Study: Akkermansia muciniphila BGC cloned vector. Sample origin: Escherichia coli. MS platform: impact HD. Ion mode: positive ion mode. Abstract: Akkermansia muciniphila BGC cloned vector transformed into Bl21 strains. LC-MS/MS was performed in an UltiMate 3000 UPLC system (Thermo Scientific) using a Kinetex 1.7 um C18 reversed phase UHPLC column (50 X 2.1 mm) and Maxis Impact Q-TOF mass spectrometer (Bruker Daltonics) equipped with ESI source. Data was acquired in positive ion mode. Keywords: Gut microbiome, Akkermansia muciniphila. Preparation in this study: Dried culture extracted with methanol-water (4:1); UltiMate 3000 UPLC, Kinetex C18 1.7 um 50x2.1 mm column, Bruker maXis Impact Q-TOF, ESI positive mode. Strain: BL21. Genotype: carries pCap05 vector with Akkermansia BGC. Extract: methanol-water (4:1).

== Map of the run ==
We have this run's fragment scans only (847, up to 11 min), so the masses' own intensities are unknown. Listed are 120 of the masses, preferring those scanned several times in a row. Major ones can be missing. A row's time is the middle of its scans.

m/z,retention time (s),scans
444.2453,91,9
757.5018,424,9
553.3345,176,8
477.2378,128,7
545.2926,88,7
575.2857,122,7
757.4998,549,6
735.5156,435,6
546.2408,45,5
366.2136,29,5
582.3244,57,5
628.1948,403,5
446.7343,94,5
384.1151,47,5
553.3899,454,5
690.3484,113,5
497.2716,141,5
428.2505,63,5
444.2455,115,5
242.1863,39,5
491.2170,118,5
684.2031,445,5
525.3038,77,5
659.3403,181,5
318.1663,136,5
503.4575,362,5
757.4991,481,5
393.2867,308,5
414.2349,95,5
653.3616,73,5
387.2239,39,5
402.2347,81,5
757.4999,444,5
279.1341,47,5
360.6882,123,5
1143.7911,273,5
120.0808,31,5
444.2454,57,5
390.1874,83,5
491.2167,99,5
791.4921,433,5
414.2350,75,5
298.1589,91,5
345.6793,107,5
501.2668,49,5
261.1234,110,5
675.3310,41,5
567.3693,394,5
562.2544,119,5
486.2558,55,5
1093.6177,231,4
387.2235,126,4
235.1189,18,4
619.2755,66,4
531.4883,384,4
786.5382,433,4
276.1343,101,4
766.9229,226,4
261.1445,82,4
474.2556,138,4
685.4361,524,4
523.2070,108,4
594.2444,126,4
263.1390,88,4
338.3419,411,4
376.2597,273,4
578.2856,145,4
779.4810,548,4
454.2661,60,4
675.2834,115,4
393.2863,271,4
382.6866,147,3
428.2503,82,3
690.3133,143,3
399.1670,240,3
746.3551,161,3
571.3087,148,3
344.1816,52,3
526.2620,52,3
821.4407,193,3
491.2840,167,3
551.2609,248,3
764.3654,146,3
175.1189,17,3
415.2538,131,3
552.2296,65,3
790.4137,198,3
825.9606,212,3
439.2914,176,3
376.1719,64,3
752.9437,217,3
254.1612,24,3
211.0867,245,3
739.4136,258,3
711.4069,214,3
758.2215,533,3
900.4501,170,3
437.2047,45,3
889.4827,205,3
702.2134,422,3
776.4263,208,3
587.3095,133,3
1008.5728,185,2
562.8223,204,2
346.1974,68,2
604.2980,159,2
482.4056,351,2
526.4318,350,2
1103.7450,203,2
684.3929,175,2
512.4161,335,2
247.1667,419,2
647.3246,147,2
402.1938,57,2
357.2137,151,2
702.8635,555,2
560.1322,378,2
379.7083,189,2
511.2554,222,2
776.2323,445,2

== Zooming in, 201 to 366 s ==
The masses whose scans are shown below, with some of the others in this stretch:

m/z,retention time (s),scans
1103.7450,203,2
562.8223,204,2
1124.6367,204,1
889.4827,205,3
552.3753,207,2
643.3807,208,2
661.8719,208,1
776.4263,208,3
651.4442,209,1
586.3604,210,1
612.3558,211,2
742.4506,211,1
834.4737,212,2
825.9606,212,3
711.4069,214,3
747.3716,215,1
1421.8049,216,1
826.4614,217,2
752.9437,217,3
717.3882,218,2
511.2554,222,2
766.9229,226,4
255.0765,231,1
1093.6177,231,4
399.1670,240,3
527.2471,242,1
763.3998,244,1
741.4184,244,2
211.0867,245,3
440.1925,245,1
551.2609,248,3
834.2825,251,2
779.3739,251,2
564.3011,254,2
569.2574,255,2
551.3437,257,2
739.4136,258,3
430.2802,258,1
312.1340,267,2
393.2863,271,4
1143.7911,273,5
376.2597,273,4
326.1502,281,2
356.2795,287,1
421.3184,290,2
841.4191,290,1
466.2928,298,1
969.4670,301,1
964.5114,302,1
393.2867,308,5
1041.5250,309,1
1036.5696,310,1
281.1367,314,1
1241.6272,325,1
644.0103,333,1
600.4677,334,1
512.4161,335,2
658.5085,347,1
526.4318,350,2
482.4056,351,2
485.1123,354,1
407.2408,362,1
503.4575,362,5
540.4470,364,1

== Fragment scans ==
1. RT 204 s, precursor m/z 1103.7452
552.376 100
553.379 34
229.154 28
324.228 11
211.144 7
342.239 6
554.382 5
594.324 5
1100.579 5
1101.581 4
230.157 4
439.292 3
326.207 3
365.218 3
Composition C56H99N10O12+; not identified further. Much of the strong signal is not assigned to this ion.

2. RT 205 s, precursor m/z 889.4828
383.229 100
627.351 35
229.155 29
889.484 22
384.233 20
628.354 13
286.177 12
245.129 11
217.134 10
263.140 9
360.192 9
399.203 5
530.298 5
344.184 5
[M+H]+ of C46H64N8O10; a weak lead is CCC(C)C(NC(=O)C1CCCN1C(=O)CNC(=O)C1CCCN1C(=O)C(Cc1ccccc1)NC(=O)C1CCCN1C(=O)C(Cc1ccc(O)cc1)NC(=O)C(N)C(C)C)C(=O)O or something close to it. (p = 0.51). Likely class: Carboxylic acids and derivatives.
Peak assignments:
  217.134 C13H17N2O+
  229.155 C11H21N2O3+
  245.129 C14H17N2O2+
  263.140 C14H19N2O3+
  889.484 C46H65N8O10+ precursor
Candidates for C46H64N8O10 [M+H]+, with the chance of each:
  CCC(C)C(NC(=O)C1CCCN1C(=O)CNC(=O)C1CCCN1C(=O)C(Cc1ccccc1)NC(=O)C1CCCN1C(=O)C(Cc1ccc(O)cc1)NC(=O)C(N)C(C)C)C(=O)O: 38%
  other: 62%

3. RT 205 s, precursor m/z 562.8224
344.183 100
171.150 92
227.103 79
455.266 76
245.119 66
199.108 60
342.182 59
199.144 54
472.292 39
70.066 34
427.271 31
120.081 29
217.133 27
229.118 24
Small ions: 171.150 C9H19N2O+, 120.081 C8H10N+.

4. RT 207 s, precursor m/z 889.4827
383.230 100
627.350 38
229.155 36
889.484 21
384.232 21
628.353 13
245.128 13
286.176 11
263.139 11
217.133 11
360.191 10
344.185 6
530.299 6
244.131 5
[M+H]+ of C46H64N8O10; a weak lead is CCC(C)C(NC(=O)C1CCCN1C(=O)CNC(=O)C1CCCN1C(=O)C(Cc1ccccc1)NC(=O)C1CCCN1C(=O)C(Cc1ccc(O)cc1)NC(=O)C(N)C(C)C)C(=O)O or something close to it. (p = 0.51). Likely class: Carboxylic acids and derivatives.
Peak assignments:
  217.133 C13H17N2O+
  229.155 C11H21N2O3+
  263.139 C14H19N2O3+
  286.176 C13H24N3O4+
  889.484 C46H65N8O10+ precursor
Candidates for C46H64N8O10 [M+H]+, with the chance of each:
  CCC(C)C(NC(=O)C1CCCN1C(=O)CNC(=O)C1CCCN1C(=O)C(Cc1ccccc1)NC(=O)C1CCCN1C(=O)C(Cc1ccc(O)cc1)NC(=O)C(N)C(C)C)C(=O)O: 38%
  other: 62%

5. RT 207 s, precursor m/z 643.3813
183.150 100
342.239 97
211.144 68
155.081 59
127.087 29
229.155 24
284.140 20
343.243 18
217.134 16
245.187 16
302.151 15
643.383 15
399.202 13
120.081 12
Ion C33H51N6O7+, likely [M+H]+ of C33H50N6O7; structure open. (p = 0.97). Likely class: Polypeptides.
Peak assignments:
  120.081 C8H10N+
  127.087 C6H11N2O+
  155.081 C7H11N2O2+
  183.150 C10H19N2O+
  211.144 C11H19N2O2+
  217.134 C13H17N2O+
  229.155 C11H21N2O3+
  245.187 C12H25N2O3+
  284.140 C16H18N3O2+
  302.151 C16H20N3O3+
  342.239 C17H32N3O4+
  643.383 C33H51N6O7+ precursor
Candidates for C33H50N6O7 [M+H]+, with the chance of each:
  CCC(C)C(NC(=O)C(NC(=O)C1CCCN1C(=O)C(Cc1ccccc1)NC(=O)C1CCCN1C(=O)CN)C(C)CC)C(=O)O: 20%
  CCC(C)C(NC(=O)C1CCCN1C(=O)C(Cc1ccccc1)NC(=O)C1CCCN1C(=O)CN)C(=O)NC(CC(C)C)C(=O)O: 8%
  other: 72%

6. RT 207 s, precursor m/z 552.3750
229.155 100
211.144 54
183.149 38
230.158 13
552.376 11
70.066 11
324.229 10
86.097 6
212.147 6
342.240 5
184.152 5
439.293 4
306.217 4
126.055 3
Ion C28H50N5O6+, likely [M+H]+ of C28H49N5O6; structure open. (p = 0.98). Likely class: Carboxylic acids and derivatives.
Peak assignments:
  70.066 C4H8N+
  86.097 C5H12N+
  183.149 C10H19N2O+
  211.144 C11H19N2O2+
  229.155 C11H21N2O3+
  324.229 C17H30N3O3+
  342.240 C17H32N3O4+
  552.376 C28H50N5O6+ precursor
Candidates for C28H49N5O6 [M+H]+, with the chance of each:
  CC(C)CC(N)C(=O)N1CCCC1C(=O)NC(CC(C)C)C(=O)N1CCCC1C(=O)NC(CC(C)C)C(=O)O: 33%
  CCC(C)C(N)C(=O)N1CCCC1C(=O)NC(C(=O)N1CCCC1C(=O)NC(C(=O)O)C(C)CC)C(C)CC (in silico): 10%
  other: 57%

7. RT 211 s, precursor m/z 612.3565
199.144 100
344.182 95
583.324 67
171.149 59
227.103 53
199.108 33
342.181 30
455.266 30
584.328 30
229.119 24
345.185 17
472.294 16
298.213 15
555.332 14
Unassigned.

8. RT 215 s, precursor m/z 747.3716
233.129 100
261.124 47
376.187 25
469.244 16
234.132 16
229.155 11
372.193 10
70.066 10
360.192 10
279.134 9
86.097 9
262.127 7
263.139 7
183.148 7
Ion C39H51N6O9+, likely [M+H]+ of C39H50N6O9; structure open. (p = 0.94). Likely class: Polypeptides.
Peak assignments:
  70.066 C4H8N+
  86.097 C5H12N+
  229.155 C11H21N2O3+
  233.129 C13H17N2O2+
  261.124 C14H17N2O3+
  263.139 C14H19N2O3+
  279.134 C14H19N2O4+
  360.192 C19H26N3O4+
  372.193 C20H26N3O4+
  376.187 C19H26N3O5+

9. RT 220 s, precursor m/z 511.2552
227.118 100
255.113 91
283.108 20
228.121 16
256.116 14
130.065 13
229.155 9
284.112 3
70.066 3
Ion C27H35N4O6+, likely [M+H]+ of C27H34N4O6; structure open. (p = 0.96).
Peak assignments:
  130.065 C9H8N+
  227.118 C14H15N2O+
  229.155 C11H21N2O3+
  255.113 C15H15N2O2+
  283.108 C16H15N2O3+

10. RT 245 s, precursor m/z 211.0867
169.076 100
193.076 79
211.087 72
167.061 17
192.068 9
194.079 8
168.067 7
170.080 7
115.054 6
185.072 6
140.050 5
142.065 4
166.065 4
Neutral formula C13H10N2O ([M+H]+); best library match 1-acetyl beta carboline, SMILES CC(=O)c1nccc2c1[nH]c1ccccc12. Compound class: Harmala alkaloids.
Peak assignments:
  166.065 C12H8N+ (loss of CH3NO)
  167.061 C11H7N2+ (loss of C2H4O)
  169.076 C11H9N2+ (loss of C2H2O)
  185.072 C11H9N2O+ (loss of C2H2)
  193.076 C13H9N2+ (loss of H2O)
  211.087 C13H11N2O+ precursor

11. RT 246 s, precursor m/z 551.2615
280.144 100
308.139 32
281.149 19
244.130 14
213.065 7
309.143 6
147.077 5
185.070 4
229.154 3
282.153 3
Ion C28H35N6O6+, likely [M+H]+ of C28H34N6O6; structure open. (p = 0.95). Likely class: Carboxylic acids and derivatives.
Peak assignments:
  147.077 C5H11N2O3+
  244.130 C10H18N3O4+
  280.144 C17H18N3O+
  308.139 C18H18N3O2+

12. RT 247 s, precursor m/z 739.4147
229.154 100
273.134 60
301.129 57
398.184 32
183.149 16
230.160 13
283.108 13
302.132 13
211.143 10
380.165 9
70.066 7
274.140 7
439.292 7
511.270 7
Ion C37H55N8O8+, likely [M+H]+ of C37H54N8O8; structure open. (p = 0.82). Likely class: Carboxylic acids and derivatives.
Peak assignments:
  70.066 C4H8N+
  183.149 C10H19N2O+
  229.154 C11H21N2O3+
  283.108 C16H15N2O3+
  398.184 C20H24N5O4+
  511.270 C30H39O7+

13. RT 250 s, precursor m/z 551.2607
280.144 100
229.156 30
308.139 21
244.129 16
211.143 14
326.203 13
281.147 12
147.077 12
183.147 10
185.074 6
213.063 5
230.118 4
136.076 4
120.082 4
Ion C28H35N6O6+, likely [M+H]+ of C28H34N6O6; structure open. (p = 0.89). Likely class: Carboxylic acids and derivatives.
Peak assignments:
  136.076 C8H10NO+
  147.077 C5H11N2O3+
  211.143 C9H17N5O+•
  213.063 C7H9N4O4+
  229.156 C11H21N2O3+
  230.118 C14H16NO2+
  244.129 C10H18N3O4+

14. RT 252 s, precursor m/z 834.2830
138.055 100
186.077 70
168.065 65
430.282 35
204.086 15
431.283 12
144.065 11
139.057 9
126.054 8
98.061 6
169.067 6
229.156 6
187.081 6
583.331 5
[M+H]+ of C31H53N3O19P2; a weak lead is UDP-3-O-[(3R)-3-hydroxytetradecanoyl]-N-acetyl-glucosamine, CCCCCCCCCCCC(O)CC(=O)OC1C(O)C(CO)OC(OP(=O)(O)OP(=O)(O)OCC2OC(n3ccc(=O)[nH]c3=O)C(O)C2O)C1NC(C)=O or something close to it. (p = 0.53).
Peak assignments:
  98.061 C5H8NO+
  138.055 C7H8NO2+
  144.065 C6H10NO3+
  186.077 C8H12NO4+
  229.156 C11H21N2O3+

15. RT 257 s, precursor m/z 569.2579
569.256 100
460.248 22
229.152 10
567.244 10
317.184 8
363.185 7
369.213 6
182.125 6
Best ion formula, uncertain: C26H42NaO12+. A better scan would help confirm this.

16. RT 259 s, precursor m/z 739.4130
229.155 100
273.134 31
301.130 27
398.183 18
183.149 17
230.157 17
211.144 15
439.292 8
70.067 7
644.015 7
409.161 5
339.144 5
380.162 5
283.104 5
Ion C37H55N8O8+, likely [M+H]+ of C37H54N8O8; structure open. (p = 0.81). Likely class: Carboxylic acids and derivatives.
Peak assignments:
  211.144 C11H19N2O2+
  229.155 C11H21N2O3+
  339.144 C17H23O7+

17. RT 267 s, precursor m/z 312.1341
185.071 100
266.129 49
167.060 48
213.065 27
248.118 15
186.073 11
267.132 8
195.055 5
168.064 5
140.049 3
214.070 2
Tentatively CC(C)C(NC(=O)c1cc2c(cn1)[nH]c1ccccc12)C(=O)O (C17H17N3O3, [M+H]+). (p = 0.58).
Peak assignments:
  167.060 C11H7N2+ (loss of C6H11NO3)
  185.071 C11H9N2O+ (loss of C6H9NO2)
  213.065 C12H9N2O2+ (loss of C5H9NO)
  248.118 C16H14N3+ (loss of CH2O2 + H2O)
  266.129 C16H16N3O+ (loss of CH2O2)
Candidates for C17H17N3O3 [M+H]+, with the chance of each:
  CC(C)C(NC(=O)c1cc2c(cn1)[nH]c1ccccc12)C(=O)O: 58%
  CC(C)C(NC(=O)c1nccc2c1[nH]c1ccccc12)C(=O)O (in silico): 5%
  other: 37%

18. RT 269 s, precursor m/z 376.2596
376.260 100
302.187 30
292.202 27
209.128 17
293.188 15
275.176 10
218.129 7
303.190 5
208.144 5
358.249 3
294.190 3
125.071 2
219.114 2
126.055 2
Composition C21H34N3O3+; not identified further. (p = 0.94). Likely class: Benzene and substituted derivatives.
Peak assignments:
  125.071 C6H9N2O+
  126.055 C6H8NO2+
  208.144 C11H18N3O+ (loss of C10H16O2)
  209.128 C11H17N2O2+ (loss of C10H17NO)
  218.129 C12H16N3O+ (loss of C9H18O2)
  219.114 C12H15N2O2+ (loss of C9H19NO)
  275.176 C16H23N2O2+ (loss of C5H11NO)
  292.202 C16H26N3O2+ (loss of C5H8O)
  293.188 C16H25N2O3+ (loss of C5H9N)
  302.187 C17H24N3O2+ (loss of C4H10O)
  358.249 C21H32N3O2+ (loss of H2O)
  376.260 C21H34N3O3+ precursor

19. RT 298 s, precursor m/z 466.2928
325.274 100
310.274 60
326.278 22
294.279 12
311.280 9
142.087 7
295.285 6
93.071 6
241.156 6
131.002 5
lysophosphatidylethanolamine; LPE 17:1; C22H44NO7P; [M+H]+. Double-bond position and branching are not determined.
Peak assignments:
  93.071 C7H9+
  142.087 C7H12NO2+
  294.279 C19H36NO+ (loss of C3H9O6P)
  310.274 C19H36NO2+ (loss of C3H9O5P)
  325.274 C20H37O3+ (loss of C2H8NO4P)

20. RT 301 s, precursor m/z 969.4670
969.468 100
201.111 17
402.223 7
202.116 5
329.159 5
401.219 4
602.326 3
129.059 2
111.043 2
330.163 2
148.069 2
Best ion formula, uncertain: C46H74NaO20+. This ion alone may not settle the call.

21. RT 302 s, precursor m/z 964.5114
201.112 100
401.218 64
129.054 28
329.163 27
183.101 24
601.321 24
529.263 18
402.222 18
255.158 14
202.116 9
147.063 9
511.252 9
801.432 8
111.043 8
Best ion formula, uncertain: C46H78NO20+. (p = 0.88).
Peak assignments:
  129.054 C6H9O3+
  201.112 C10H17O4+
  329.163 C19H23NO4+•
  401.218 C20H33O8+
  601.321 C30H49O12+

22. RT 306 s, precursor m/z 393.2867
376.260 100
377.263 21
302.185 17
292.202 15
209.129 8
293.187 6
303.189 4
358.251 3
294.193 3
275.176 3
Tentatively CC(C)(C)C(=O)Nc1cc(NC(=O)C(C)(C)C)cc(NC(=O)C(C)(C)C)c1 (C21H33N3O3, [M+NH4]+). (p = 0.67). Likely class: Benzene and substituted derivatives.
Peak assignments:
  209.129 C11H17N2O2+ (loss of C10H20N2O)
  292.202 C16H26N3O2+ (loss of C5H11NO)
  293.187 C16H25N2O3+ (loss of C5H12N2)
  376.260 C21H34N3O3+ (loss of NH3)
Candidates for C21H33N3O3 [M+NH4]+, with the chance of each:
  CC(C)(C)C(=O)Nc1cc(NC(=O)C(C)(C)C)cc(NC(=O)C(C)(C)C)c1: 67%
  N-[3,5-bis(2-methylbutanoylamino)phenyl]-2-methylbutanamide, CCC(C)C(=O)Nc1cc(NC(=O)C(C)CC)cc(NC(=O)C(C)CC)c1: 5%
  other: 28%

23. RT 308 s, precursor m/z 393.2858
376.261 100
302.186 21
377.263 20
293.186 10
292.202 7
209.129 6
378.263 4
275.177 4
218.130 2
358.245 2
Tentatively CC(C)(C)C(=O)Nc1cc(NC(=O)C(C)(C)C)cc(NC(=O)C(C)(C)C)c1 (C21H33N3O3, [M+NH4]+). (p = 0.67). Likely class: Benzene and substituted derivatives.
Peak assignments:
  209.129 C11H17N2O2+ (loss of C10H20N2O)
  292.202 C16H26N3O2+ (loss of C5H11NO)
  293.186 C16H25N2O3+ (loss of C5H12N2)
  376.261 C21H34N3O3+ (loss of NH3)
Candidates for C21H33N3O3 [M+NH4]+, with the chance of each:
  CC(C)(C)C(=O)Nc1cc(NC(=O)C(C)(C)C)cc(NC(=O)C(C)(C)C)c1: 67%
  N-[3,5-bis(2-methylbutanoylamino)phenyl]-2-methylbutanamide, CCC(C)C(=O)Nc1cc(NC(=O)C(C)CC)cc(NC(=O)C(C)CC)c1: 5%
  other: 28%

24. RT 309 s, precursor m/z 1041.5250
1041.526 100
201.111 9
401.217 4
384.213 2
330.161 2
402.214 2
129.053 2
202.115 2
Best ion formula, uncertain: C50H82NaO21+. This ion alone may not settle the call.

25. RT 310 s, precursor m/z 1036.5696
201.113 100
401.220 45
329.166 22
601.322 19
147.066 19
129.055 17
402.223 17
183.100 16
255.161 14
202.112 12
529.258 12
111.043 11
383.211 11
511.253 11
Best ion formula, uncertain: C50H86NO21+. (p = 0.81).
Peak assignments:
  129.055 C6H9O3+
  147.066 C6H11O4+
  201.113 C10H17O4+
  255.161 C17H21NO+•
  383.211 C23H29NO4+•
  511.253 C26H39O10+
  601.322 C30H49O12+

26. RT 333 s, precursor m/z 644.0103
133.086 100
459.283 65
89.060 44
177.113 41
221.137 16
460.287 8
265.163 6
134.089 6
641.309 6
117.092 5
Small ions: 117.092 C6H13O2+, 89.060 C4H9O2+.

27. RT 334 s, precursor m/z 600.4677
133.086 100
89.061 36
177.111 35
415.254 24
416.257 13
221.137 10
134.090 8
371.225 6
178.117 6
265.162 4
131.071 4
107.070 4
Best ion formula, uncertain: C30H66NO10+. This spectrum alone may not be enough to confirm it. (p = 0.76).
Peak assignments:
  89.061 C4H9O2+
  107.070 C4H11O3+
  131.071 C6H11O3+
  133.086 C6H13O3+
  415.254 C18H39O10+ (loss of C12H27N)
Candidates for C30H62O10 [M+NH4]+, with the chance of each:
  Polidocanol, CCCCCCCCCCCCOCCOCCOCCOCCOCCOCCOCCOCCOCCO: 54%
  other: 46%

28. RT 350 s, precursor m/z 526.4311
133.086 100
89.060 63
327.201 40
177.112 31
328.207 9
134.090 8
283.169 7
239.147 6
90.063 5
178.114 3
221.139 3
Ion C27H60NO8+, likely [M+NH4]+ of C27H56O8; structure open. (p = 0.98). Likely class: Organooxygen compounds.
Peak assignments:
  327.201 C14H31O8+ (loss of C13H29N)
Candidates for C27H56O8 [M+NH4]+, with the chance of each:
  CCCCCCCCCCCCCOCCOCCOCCOCCOCCOCCOCCO: 19%
  CCCCCCCCCCCC(C)OCCOCCOCCOCCOCCOCCOCCO (in silico): 10%
  other: 71%

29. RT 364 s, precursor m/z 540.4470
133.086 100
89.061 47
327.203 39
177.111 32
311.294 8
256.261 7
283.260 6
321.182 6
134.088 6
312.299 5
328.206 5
[M+NH4]+ of C28H58O8; a weak lead is CCCCCCCCCCCCCCOCCOCCOCCOCCOCCOCCOCCO or something close to it. (p = 0.58). Likely class: Organooxygen compounds.
Peak assignments:
  327.203 C14H31O8+

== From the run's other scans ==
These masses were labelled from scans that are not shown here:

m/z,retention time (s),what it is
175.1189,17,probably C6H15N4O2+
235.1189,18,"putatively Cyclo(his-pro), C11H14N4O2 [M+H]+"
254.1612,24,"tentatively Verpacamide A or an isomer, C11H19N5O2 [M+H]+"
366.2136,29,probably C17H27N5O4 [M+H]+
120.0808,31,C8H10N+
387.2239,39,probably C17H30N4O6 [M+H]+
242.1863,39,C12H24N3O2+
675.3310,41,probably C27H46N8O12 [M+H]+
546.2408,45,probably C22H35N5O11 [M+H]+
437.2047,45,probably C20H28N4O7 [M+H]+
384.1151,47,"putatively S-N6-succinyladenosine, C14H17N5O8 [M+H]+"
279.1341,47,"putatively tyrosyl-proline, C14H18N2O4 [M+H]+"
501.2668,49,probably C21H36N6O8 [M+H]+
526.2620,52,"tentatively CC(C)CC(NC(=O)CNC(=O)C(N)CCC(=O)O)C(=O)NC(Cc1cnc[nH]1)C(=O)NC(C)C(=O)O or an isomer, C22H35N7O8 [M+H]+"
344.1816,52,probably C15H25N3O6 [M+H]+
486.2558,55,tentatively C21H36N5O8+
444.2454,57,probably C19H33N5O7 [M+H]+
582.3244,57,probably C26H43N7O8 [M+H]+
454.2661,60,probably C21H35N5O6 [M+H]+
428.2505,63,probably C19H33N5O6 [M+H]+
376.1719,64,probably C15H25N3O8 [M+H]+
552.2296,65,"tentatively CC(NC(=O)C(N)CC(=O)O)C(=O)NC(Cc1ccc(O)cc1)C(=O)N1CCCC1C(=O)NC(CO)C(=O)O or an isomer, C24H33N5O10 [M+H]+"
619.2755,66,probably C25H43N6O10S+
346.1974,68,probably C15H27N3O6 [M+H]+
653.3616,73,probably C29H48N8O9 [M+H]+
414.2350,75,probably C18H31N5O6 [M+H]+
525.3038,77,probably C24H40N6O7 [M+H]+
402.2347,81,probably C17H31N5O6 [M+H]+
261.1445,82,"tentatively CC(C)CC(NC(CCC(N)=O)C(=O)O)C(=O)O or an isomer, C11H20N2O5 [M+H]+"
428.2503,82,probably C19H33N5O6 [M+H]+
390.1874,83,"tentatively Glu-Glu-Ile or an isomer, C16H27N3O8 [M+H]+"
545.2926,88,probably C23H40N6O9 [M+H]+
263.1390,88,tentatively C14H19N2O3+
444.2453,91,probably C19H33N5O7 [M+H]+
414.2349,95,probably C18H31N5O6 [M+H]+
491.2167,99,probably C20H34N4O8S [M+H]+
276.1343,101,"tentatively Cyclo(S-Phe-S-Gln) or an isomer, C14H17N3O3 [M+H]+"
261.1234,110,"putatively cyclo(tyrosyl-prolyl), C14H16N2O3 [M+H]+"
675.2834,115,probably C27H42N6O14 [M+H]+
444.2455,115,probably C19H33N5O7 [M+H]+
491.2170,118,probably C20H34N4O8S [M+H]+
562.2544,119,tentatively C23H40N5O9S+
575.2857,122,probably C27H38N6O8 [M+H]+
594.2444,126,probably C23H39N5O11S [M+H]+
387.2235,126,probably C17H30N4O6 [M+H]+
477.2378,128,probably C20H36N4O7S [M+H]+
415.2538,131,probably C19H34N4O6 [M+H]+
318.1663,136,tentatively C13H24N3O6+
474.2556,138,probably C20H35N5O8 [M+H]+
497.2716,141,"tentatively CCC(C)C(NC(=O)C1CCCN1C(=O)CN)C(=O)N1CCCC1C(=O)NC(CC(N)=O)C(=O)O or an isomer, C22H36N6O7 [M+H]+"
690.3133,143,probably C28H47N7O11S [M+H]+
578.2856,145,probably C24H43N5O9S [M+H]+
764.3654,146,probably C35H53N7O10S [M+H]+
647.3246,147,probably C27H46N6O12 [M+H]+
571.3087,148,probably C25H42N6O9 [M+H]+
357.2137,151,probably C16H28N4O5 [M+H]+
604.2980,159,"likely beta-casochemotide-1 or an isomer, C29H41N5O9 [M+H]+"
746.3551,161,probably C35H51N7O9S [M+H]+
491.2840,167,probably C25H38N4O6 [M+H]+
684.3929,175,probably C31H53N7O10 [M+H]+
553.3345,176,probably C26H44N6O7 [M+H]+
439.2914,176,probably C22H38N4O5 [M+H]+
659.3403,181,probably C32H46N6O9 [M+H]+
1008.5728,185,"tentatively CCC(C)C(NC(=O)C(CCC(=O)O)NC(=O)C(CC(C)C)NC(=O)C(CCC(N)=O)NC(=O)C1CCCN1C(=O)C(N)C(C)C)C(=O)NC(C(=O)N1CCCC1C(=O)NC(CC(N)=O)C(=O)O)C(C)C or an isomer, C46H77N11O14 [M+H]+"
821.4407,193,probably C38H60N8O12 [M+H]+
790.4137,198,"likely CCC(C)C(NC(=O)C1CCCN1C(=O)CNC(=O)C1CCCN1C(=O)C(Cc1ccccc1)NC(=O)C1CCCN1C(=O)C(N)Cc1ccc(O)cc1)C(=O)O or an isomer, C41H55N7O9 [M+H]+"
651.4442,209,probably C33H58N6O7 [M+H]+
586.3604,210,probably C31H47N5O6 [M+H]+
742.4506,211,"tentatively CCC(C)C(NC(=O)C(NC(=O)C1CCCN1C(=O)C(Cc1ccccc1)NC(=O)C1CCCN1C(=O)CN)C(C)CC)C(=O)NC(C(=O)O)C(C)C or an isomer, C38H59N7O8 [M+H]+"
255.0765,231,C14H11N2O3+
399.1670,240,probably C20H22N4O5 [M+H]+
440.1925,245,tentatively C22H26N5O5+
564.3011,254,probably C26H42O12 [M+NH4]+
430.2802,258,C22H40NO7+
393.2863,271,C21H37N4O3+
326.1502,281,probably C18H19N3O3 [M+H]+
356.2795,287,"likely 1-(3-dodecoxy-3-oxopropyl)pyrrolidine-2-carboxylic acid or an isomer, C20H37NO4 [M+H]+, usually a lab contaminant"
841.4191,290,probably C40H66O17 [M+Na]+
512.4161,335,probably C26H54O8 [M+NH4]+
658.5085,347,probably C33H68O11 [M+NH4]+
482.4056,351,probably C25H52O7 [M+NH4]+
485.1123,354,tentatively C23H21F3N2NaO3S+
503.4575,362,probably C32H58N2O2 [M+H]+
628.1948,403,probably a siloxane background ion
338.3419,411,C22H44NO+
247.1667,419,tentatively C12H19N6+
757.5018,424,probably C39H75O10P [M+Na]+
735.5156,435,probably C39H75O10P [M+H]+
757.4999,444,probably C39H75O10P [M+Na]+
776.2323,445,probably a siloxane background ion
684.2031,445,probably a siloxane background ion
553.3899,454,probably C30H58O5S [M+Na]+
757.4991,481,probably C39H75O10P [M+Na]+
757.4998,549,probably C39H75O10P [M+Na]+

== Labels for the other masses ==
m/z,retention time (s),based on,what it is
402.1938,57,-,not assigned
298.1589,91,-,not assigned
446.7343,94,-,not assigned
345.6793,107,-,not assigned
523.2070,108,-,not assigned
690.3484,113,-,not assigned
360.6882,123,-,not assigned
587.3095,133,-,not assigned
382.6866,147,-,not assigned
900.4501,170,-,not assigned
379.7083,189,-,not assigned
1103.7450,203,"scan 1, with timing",probably [2M+H]+ of the molecule that gives 552.3753 (C28H49N5O6)
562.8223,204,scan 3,not assigned
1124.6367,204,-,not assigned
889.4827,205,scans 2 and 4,"tentatively CCC(C)C(NC(=O)C1CCCN1C(=O)CNC(=O)C1CCCN1C(=O)C(Cc1ccccc1)NC(=O)C1CCCN1C(=O)C(Cc1ccc(O)cc1)NC(=O)C(N)C(C)C)C(=O)O or an isomer, C46H64N8O10 [M+H]+"
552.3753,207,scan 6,probably C28H49N5O6 [M+H]+
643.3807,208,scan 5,probably C33H50N6O7 [M+H]+
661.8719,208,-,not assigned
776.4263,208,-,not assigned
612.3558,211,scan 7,not assigned
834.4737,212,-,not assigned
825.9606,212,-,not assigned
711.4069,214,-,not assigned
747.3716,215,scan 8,probably C39H50N6O9 [M+H]+
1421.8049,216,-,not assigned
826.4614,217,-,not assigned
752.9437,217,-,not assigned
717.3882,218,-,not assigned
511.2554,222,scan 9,probably C27H34N4O6 [M+H]+
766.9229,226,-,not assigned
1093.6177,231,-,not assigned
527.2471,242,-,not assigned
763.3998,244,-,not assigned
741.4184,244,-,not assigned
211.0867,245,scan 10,"putatively 1-acetyl beta carboline, C13H10N2O [M+H]+"
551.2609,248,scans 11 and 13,probably C28H34N6O6 [M+H]+
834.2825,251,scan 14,"tentatively UDP-3-O-[(3R)-3-hydroxytetradecanoyl]-N-acetyl-glucosamine or an isomer, C31H53N3O19P2 [M+H]+"
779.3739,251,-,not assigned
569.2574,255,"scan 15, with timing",probably [M+Na]+ of the molecule that gives 564.3011 (C26H42O12)
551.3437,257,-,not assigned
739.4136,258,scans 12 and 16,probably C37H54N8O8 [M+H]+
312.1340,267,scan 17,"tentatively CC(C)C(NC(=O)c1cc2c(cn1)[nH]c1ccccc12)C(=O)O, C17H17N3O3 [M+H]+"
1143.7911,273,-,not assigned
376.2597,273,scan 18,C21H34N3O3+
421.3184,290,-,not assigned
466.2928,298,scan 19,"LPE 17:1, C22H44NO7P [M+H]+"
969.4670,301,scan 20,tentatively C46H74NaO20+
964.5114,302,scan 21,tentatively C46H78NO20+
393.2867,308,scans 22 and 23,"tentatively CC(C)(C)C(=O)Nc1cc(NC(=O)C(C)(C)C)cc(NC(=O)C(C)(C)C)c1, C21H33N3O3 [M+NH4]+, usually a lab contaminant"
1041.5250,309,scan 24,tentatively C50H82NaO21+
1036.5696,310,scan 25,tentatively C50H86NO21+
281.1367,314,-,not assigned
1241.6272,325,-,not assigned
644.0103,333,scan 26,not assigned
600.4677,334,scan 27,tentatively C30H66NO10+
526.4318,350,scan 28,probably C27H56O8 [M+NH4]+
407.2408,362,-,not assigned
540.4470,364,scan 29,"tentatively CCCCCCCCCCCCCCOCCOCCOCCOCCOCCOCCOCCO or an isomer, C28H58O8 [M+NH4]+, usually a lab contaminant"
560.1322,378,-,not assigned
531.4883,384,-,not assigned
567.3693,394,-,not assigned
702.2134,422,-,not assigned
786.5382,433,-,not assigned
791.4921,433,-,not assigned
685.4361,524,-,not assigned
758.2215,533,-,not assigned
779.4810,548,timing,probably [M+2Na-H]+ of the molecule that gives 757.4998 (C39H75O10P)
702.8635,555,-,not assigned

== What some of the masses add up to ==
- At 207 s, 2 masses probably come from one molecule, C28H49N5O6: 552.3753 [M+H]+ and 1103.7450 [2M+H]+.
- At 254 s, 2 masses probably come from one molecule, C26H42O12: 564.3011 [M+NH4]+ and 569.2574 [M+Na]+.
- At 549 s, 2 masses probably come from one molecule, C39H75O10P: 757.4998 [M+Na]+ and 779.4810 [M+2Na-H]+.